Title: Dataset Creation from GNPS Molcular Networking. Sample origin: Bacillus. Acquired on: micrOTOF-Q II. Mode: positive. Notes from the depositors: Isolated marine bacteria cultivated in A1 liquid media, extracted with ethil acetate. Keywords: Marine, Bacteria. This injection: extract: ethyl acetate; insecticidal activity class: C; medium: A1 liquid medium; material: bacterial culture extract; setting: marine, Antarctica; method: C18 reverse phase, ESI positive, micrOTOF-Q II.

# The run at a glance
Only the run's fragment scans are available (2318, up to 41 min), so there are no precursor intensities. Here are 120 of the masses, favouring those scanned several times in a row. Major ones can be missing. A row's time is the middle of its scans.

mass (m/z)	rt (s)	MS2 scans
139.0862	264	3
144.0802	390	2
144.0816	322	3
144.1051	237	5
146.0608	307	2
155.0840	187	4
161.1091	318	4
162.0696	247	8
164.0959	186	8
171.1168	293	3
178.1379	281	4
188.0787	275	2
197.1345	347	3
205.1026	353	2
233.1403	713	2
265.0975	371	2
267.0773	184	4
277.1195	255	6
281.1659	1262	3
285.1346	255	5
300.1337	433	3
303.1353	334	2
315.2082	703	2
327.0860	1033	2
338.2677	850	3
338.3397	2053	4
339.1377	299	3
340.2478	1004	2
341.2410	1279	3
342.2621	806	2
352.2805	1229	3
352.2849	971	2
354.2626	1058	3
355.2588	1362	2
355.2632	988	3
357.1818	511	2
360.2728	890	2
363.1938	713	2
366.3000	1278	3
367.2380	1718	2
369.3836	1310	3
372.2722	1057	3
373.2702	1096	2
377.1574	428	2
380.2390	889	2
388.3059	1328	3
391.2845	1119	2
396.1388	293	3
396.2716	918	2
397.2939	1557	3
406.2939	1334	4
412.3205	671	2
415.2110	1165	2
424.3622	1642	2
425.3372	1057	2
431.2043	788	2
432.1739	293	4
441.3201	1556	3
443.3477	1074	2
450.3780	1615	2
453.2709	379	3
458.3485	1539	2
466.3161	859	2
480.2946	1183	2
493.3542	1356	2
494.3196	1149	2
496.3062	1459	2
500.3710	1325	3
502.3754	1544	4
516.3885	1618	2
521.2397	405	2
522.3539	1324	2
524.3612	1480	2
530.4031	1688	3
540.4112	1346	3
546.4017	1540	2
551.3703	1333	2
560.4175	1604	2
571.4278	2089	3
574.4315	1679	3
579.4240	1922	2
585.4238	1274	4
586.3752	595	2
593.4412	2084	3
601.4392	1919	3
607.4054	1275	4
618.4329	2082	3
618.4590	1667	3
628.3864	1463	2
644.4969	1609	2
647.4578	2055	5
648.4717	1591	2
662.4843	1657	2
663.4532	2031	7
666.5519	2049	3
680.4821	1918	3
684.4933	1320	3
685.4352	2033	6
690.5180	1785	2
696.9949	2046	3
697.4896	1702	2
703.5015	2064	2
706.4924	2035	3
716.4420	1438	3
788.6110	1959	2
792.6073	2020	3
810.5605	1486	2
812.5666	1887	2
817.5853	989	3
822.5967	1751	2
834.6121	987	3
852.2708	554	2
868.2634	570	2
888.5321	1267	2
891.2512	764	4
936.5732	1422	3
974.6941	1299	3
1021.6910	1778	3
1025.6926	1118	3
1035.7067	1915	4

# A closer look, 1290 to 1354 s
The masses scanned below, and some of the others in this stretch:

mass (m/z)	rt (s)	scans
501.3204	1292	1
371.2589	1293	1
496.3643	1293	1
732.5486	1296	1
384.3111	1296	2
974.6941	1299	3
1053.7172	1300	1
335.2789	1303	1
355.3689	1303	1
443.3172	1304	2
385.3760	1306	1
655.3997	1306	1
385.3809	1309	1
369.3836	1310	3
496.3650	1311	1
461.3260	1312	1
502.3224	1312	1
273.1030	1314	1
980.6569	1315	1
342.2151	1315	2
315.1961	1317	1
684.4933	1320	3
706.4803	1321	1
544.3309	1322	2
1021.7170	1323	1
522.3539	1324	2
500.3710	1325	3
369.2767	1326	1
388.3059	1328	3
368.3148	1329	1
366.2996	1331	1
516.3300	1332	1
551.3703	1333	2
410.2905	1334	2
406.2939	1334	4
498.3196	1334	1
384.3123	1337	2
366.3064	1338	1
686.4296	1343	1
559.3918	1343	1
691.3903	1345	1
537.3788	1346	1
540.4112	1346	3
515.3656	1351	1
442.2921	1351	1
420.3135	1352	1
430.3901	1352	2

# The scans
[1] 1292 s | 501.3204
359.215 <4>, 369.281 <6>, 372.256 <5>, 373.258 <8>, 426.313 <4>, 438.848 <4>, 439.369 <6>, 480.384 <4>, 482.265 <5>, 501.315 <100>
The ion is C28H46NaO6+. Another ion of the same compound would help confirm this.

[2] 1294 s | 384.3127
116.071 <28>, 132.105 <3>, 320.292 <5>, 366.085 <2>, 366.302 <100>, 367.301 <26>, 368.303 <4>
The ion is C22H42NO4+.
Assigned peaks:
m/z 366.302 C22H40NO3+
m/z 320.292 C21H38NO+
m/z 116.071 C5H10NO2+

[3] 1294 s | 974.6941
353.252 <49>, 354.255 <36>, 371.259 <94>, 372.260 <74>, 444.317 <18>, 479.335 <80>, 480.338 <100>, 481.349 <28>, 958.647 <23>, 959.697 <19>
Likely formula C28H46O6 ([2M+NH4]+, ion C56H96NO12+). Another ion of the same compound would help confirm this.
Assigned peaks:
m/z 958.647 C55H92NO12+
m/z 479.335 C28H47O6+
m/z 371.259 C24H35O3+
m/z 353.252 C17H37O7+

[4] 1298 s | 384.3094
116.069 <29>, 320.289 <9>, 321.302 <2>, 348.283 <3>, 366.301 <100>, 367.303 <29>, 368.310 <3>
The ion is C22H42NO4+.
Assigned peaks:
m/z 366.301 C22H40NO3+
m/z 116.069 C5H10NO2+

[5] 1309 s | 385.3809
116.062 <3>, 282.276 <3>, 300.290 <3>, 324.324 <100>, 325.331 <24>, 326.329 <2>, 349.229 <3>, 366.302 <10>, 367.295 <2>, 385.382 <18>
Likely formula C23H48N2O2 ([M+H]+, ion C23H49N2O2+).
Assigned peaks:
m/z 324.324 C21H42NO+
Structure candidates for C23H48N2O2 [M+H]+, most likely first:
N,N-dimethyl-3-(octadecanoylamino)propan-1-amine oxide, CCCCCCCCCCCCCCCCCC(=O)NCCC[N+](C)(C)[O-] (0.49)
not listed (0.51)

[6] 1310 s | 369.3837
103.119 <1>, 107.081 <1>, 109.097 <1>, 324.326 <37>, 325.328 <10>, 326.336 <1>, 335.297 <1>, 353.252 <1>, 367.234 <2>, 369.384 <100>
Ion formula probably C23H49N2O+. This scan alone may not settle the call.
Assigned peaks:
m/z 369.384 C23H49N2O+ precursor
m/z 324.326 C21H42NO+
Structure candidates for C23H48N2O [M+H]+, most likely first:
Stearamidopropyl dimethylamine, CCCCCCCCCCCCCCCCCC(=O)NCCCN(C)C (0.35)
N-[3-(dimethylamino)propyl]-16-methylheptadecanamide, CC(C)CCCCCCCCCCCCCCC(=O)NCCCN(C)C (0.08)
N-[1-(dimethylamino)propan-2-yl]octadecanamide, CCCCCCCCCCCCCCCCCC(=O)NC(C)CN(C)C (0.03)
not listed (0.54)

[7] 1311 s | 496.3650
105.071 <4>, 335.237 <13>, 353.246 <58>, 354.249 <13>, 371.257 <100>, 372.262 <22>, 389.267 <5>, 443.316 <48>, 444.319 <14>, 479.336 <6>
Likely formula C28H46O6 ([M+NH4]+, ion C28H50NO6+). Much of the strong signal is not assigned to this ion.

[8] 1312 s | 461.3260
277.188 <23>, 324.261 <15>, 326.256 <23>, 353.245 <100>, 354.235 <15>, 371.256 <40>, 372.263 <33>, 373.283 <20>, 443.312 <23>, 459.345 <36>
Elutes with scan 7, and the two masses fit one molecule, C28H46O6, as [M+NH4]+ there and [M+H-H2O]+ here. That would make the ion C28H45O5+.

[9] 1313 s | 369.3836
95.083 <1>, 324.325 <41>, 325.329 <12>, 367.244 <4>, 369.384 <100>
Likely Stearamidopropyl dimethylamine, CCCCCCCCCCCCCCCCCC(=O)NCCCN(C)C or a close isomer (C23H48N2O, [M+H]+). Class: Fatty Acyls.
Assigned peaks:
m/z 369.384 C23H49N2O+ precursor
m/z 324.325 C21H42NO+

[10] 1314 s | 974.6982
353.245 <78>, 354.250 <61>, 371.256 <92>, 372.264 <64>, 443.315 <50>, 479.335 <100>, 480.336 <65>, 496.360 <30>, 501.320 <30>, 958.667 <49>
Likely formula C28H46O6 ([2M+NH4]+, ion C56H96NO12+). Another ion of the same compound would help confirm this.
Assigned peaks:
m/z 479.335 C28H47O6+
m/z 443.315 C28H43O4+
m/z 371.256 C24H35O3+
m/z 354.250 C16H36NO7+
m/z 353.245 C24H33O2+

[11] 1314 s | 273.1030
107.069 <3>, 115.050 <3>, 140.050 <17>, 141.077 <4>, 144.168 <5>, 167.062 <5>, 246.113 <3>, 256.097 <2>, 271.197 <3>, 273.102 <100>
The ion is C18H13N2O+. This scan alone may not settle the call.

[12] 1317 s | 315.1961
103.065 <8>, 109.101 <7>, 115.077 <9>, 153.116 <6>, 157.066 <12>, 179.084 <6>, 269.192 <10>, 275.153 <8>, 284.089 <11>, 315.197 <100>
Ion formula probably C20H27O3+.

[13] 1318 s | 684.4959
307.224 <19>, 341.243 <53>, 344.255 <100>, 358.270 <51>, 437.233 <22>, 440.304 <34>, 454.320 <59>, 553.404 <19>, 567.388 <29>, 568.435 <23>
Likely formula C35H65N5O8 ([M+H]+, ion C35H66N5O8+). This scan alone may not settle the call.
Assigned peaks:
m/z 440.304 C18H42N5O7+

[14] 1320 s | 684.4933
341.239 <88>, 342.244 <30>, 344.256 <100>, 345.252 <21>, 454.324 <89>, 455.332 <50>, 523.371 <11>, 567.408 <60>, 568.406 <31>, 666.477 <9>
Likely formula C35H65N5O8 ([M+H]+, ion C35H66N5O8+).
Assigned peaks:
m/z 666.477 C35H64N5O7+
m/z 567.408 C30H55N4O6+

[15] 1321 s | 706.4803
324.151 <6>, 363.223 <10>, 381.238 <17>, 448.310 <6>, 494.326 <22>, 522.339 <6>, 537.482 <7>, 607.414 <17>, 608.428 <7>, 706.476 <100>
Appears at about the same time as scan 13, and together they fit one molecule, C35H65N5O8, as [M+H]+ there and [M+Na]+ here. That would make the ion C35H65N5NaO8+.

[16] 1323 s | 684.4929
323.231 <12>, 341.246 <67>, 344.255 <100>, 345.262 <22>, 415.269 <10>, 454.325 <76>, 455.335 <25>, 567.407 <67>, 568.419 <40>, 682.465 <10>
Likely formula C35H65N5O8 ([M+H]+, ion C35H66N5O8+).
Assigned peaks:
m/z 567.407 C30H55N4O6+
m/z 415.269 C22H39O7+
m/z 341.246 C23H33O2+

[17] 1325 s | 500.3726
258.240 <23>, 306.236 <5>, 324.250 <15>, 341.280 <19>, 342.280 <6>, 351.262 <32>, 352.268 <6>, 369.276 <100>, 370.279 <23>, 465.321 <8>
Candidate ion formulas, none certain: C26H50N3O6+, score 0.18. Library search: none.

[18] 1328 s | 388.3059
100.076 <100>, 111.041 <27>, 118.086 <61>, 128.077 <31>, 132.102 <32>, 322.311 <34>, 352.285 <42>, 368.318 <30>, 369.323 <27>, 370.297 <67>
Ion formula probably C21H42NO5+. Much of the strong signal is not assigned to this ion.

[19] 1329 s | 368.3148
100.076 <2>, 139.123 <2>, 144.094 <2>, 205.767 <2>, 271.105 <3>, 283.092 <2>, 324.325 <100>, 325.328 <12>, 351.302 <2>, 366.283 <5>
Neutral losses: CO2 to 324.325. Candidate ion formulas, none certain: C22H42NO3+, score 0.34. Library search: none.

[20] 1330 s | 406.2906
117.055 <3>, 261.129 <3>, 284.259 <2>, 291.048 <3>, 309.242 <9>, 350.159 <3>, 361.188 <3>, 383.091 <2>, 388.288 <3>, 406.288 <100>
The ion is C22H41NNaO4+. Another ion of the same compound would help confirm this.

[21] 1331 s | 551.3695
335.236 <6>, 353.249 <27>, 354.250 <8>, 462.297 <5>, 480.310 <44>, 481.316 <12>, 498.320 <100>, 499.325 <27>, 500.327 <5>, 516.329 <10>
Ion formula probably C30H51N2O7+.
Assigned peaks:
m/z 516.329 C30H46NO6+
m/z 498.320 C30H44NO5+
m/z 480.310 C30H42NO4+
m/z 462.297 C30H40NO3+
m/z 353.249 C17H37O7+

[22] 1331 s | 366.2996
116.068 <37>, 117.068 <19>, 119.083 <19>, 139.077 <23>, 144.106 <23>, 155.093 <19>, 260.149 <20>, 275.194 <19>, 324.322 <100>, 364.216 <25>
The ion is C22H40NO3+. Another ion of the same compound would help confirm this. Much of the strong signal is not assigned to this ion.

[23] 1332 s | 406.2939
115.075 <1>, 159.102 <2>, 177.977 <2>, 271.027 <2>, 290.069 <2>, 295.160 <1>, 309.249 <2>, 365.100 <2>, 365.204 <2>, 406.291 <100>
The ion is C22H41NNaO4+. Another ion of the same compound would help confirm this.

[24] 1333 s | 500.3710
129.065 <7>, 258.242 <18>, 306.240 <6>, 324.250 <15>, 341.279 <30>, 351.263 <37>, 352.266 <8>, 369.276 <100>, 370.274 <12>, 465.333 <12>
Neutral losses: H2O + NH3 to 465.333. Candidate ion formulas, none certain: C26H50N3O6+, score 0.13. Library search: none.

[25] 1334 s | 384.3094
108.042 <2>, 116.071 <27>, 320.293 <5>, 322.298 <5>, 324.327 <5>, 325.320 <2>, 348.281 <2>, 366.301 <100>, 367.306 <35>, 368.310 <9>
The ion is C22H42NO4+.
Assigned peaks:
m/z 366.301 C22H40NO3+
m/z 320.293 C21H38NO+
m/z 116.071 C5H10NO2+

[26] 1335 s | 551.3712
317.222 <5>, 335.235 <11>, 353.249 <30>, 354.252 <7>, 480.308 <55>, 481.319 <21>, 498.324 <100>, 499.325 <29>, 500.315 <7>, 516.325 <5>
Ion formula probably C30H51N2O7+.
Assigned peaks:
m/z 516.325 C30H46NO6+
m/z 498.324 C30H44NO5+
m/z 481.319 C27H45O7+
m/z 480.308 C30H42NO4+
m/z 353.249 C17H37O7+
m/z 335.235 C19H31N2O3+
m/z 317.222 C19H29N2O2+

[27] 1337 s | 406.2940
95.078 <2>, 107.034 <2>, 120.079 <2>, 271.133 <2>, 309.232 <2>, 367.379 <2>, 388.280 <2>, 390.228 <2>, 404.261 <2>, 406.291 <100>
The ion is C22H41NNaO4+. Another ion of the same compound would help confirm this.

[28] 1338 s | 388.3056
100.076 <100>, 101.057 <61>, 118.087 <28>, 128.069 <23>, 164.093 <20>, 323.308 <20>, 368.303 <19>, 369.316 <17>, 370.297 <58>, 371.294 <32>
Candidate ion formulas, none certain: C21H42NO5+, score 0.83. The first would be C21H41NO5 as [M+H]+. If C21H42NO5+: peaks explained: 370.297 C21H40NO4+, 128.069 C6H10NO2+, 118.087 C5H12NO2+, 101.057 C5H9O2+, 100.076 C5H10NO+. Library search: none.

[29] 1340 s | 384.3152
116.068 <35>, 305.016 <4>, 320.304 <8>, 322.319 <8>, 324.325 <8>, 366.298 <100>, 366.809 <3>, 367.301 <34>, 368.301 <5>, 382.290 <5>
Ion formula probably C22H42NO4+. This scan alone may not settle the call.
Assigned peaks:
m/z 366.298 C22H40NO3+

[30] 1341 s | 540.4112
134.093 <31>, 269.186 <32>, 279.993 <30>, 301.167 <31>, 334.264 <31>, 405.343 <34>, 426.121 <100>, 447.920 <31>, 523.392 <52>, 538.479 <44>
No confident formula. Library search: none.

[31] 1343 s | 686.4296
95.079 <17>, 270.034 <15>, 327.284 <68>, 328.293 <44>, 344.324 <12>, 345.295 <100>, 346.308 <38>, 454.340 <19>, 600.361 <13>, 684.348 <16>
Ion formula probably C32H64NO14+. This scan alone may not settle the call.
Assigned peaks:
m/z 600.361 C27H54NO13+
m/z 454.340 C22H48NO8+
m/z 346.308 C23H40NO+
m/z 345.295 C20H41O4+
m/z 327.284 C20H39O3+

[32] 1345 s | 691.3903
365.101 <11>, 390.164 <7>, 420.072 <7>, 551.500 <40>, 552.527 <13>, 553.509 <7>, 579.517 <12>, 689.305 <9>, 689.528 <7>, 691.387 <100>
Ion formula probably C32H60NaO14+. Another ion of the same compound would help confirm this.

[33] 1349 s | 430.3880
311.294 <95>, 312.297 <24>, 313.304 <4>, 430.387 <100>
Tentatively bis(2-hydroxyethyl)-methyl-(2-octadecanoyloxyethyl)azanium, CCCCCCCCCCCCCCCCCC(=O)OCC[N+](C)(CCO)CCO or a related isomer (C25H52NO4, [M]+).
Assigned peaks:
m/z 430.387 C25H52NO4+ precursor
m/z 311.294 C20H39O2+

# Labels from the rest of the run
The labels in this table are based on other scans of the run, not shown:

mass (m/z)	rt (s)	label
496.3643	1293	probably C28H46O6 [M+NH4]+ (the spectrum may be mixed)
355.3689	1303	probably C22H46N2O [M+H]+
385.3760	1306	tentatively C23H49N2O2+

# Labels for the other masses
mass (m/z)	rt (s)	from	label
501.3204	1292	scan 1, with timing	probably [M+Na]+ of the molecule that gives 496.3643 (C28H46O6)
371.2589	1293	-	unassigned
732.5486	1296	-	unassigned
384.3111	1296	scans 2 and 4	C22H42NO4+
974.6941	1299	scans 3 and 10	probably C28H46O6 [2M+NH4]+
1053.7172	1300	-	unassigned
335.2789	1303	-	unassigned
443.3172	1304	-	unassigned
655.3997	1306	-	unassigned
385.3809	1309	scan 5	probably C23H48N2O2 [M+H]+
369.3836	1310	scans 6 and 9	likely Stearamidopropyl dimethylamine or an isomer, C23H48N2O [M+H]+, usually a lab contaminant
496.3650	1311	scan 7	probably C28H46O6 [M+NH4]+ (the spectrum may be mixed)
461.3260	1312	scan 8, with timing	probably [M+H-H2O]+ of the molecule that gives 496.3650 (C28H46O6)
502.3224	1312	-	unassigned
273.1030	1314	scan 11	probably C18H13N2O+
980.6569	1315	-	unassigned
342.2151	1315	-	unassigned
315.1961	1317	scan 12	tentatively C20H27O3+
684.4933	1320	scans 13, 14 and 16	probably C35H65N5O8 [M+H]+
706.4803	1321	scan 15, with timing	probably [M+Na]+ of the molecule that gives 684.4933 (C35H65N5O8)
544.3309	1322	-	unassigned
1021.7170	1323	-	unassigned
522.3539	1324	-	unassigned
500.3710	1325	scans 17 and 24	unassigned
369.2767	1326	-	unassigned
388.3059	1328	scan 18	tentatively C21H42NO5+ (the spectrum may be mixed)
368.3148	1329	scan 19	unassigned
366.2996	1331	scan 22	probably C22H40NO3+ (the spectrum may be mixed)
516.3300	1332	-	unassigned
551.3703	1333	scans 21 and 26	tentatively C30H51N2O7+
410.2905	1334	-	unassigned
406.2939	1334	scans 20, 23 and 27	probably C22H41NNaO4+
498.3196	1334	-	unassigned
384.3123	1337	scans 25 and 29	C22H42NO4+
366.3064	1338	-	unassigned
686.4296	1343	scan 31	tentatively C32H64NO14+
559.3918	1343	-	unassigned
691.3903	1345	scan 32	tentatively C32H60NaO14+
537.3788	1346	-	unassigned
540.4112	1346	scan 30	unassigned
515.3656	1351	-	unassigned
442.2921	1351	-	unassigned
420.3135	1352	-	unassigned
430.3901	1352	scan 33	tentatively bis(2-hydroxyethyl)-methyl-(2-octadecanoyloxyethyl)azanium or an isomer, C25H52NO4 [M]+, usually a lab contaminant

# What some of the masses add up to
- At 1293 s, 2 masses probably come from one molecule, C28H46O6: 496.3643 [M+NH4]+ and 501.3204 [M+Na]+.
- At 1311 s, 2 masses probably come from one molecule, C28H46O6: 496.3650 [M+NH4]+ and 461.3260 [M+H-H2O]+.
- At 1320 s, 2 masses probably come from one molecule, C35H65N5O8: 684.4933 [M+H]+ and 706.4803 [M+Na]+.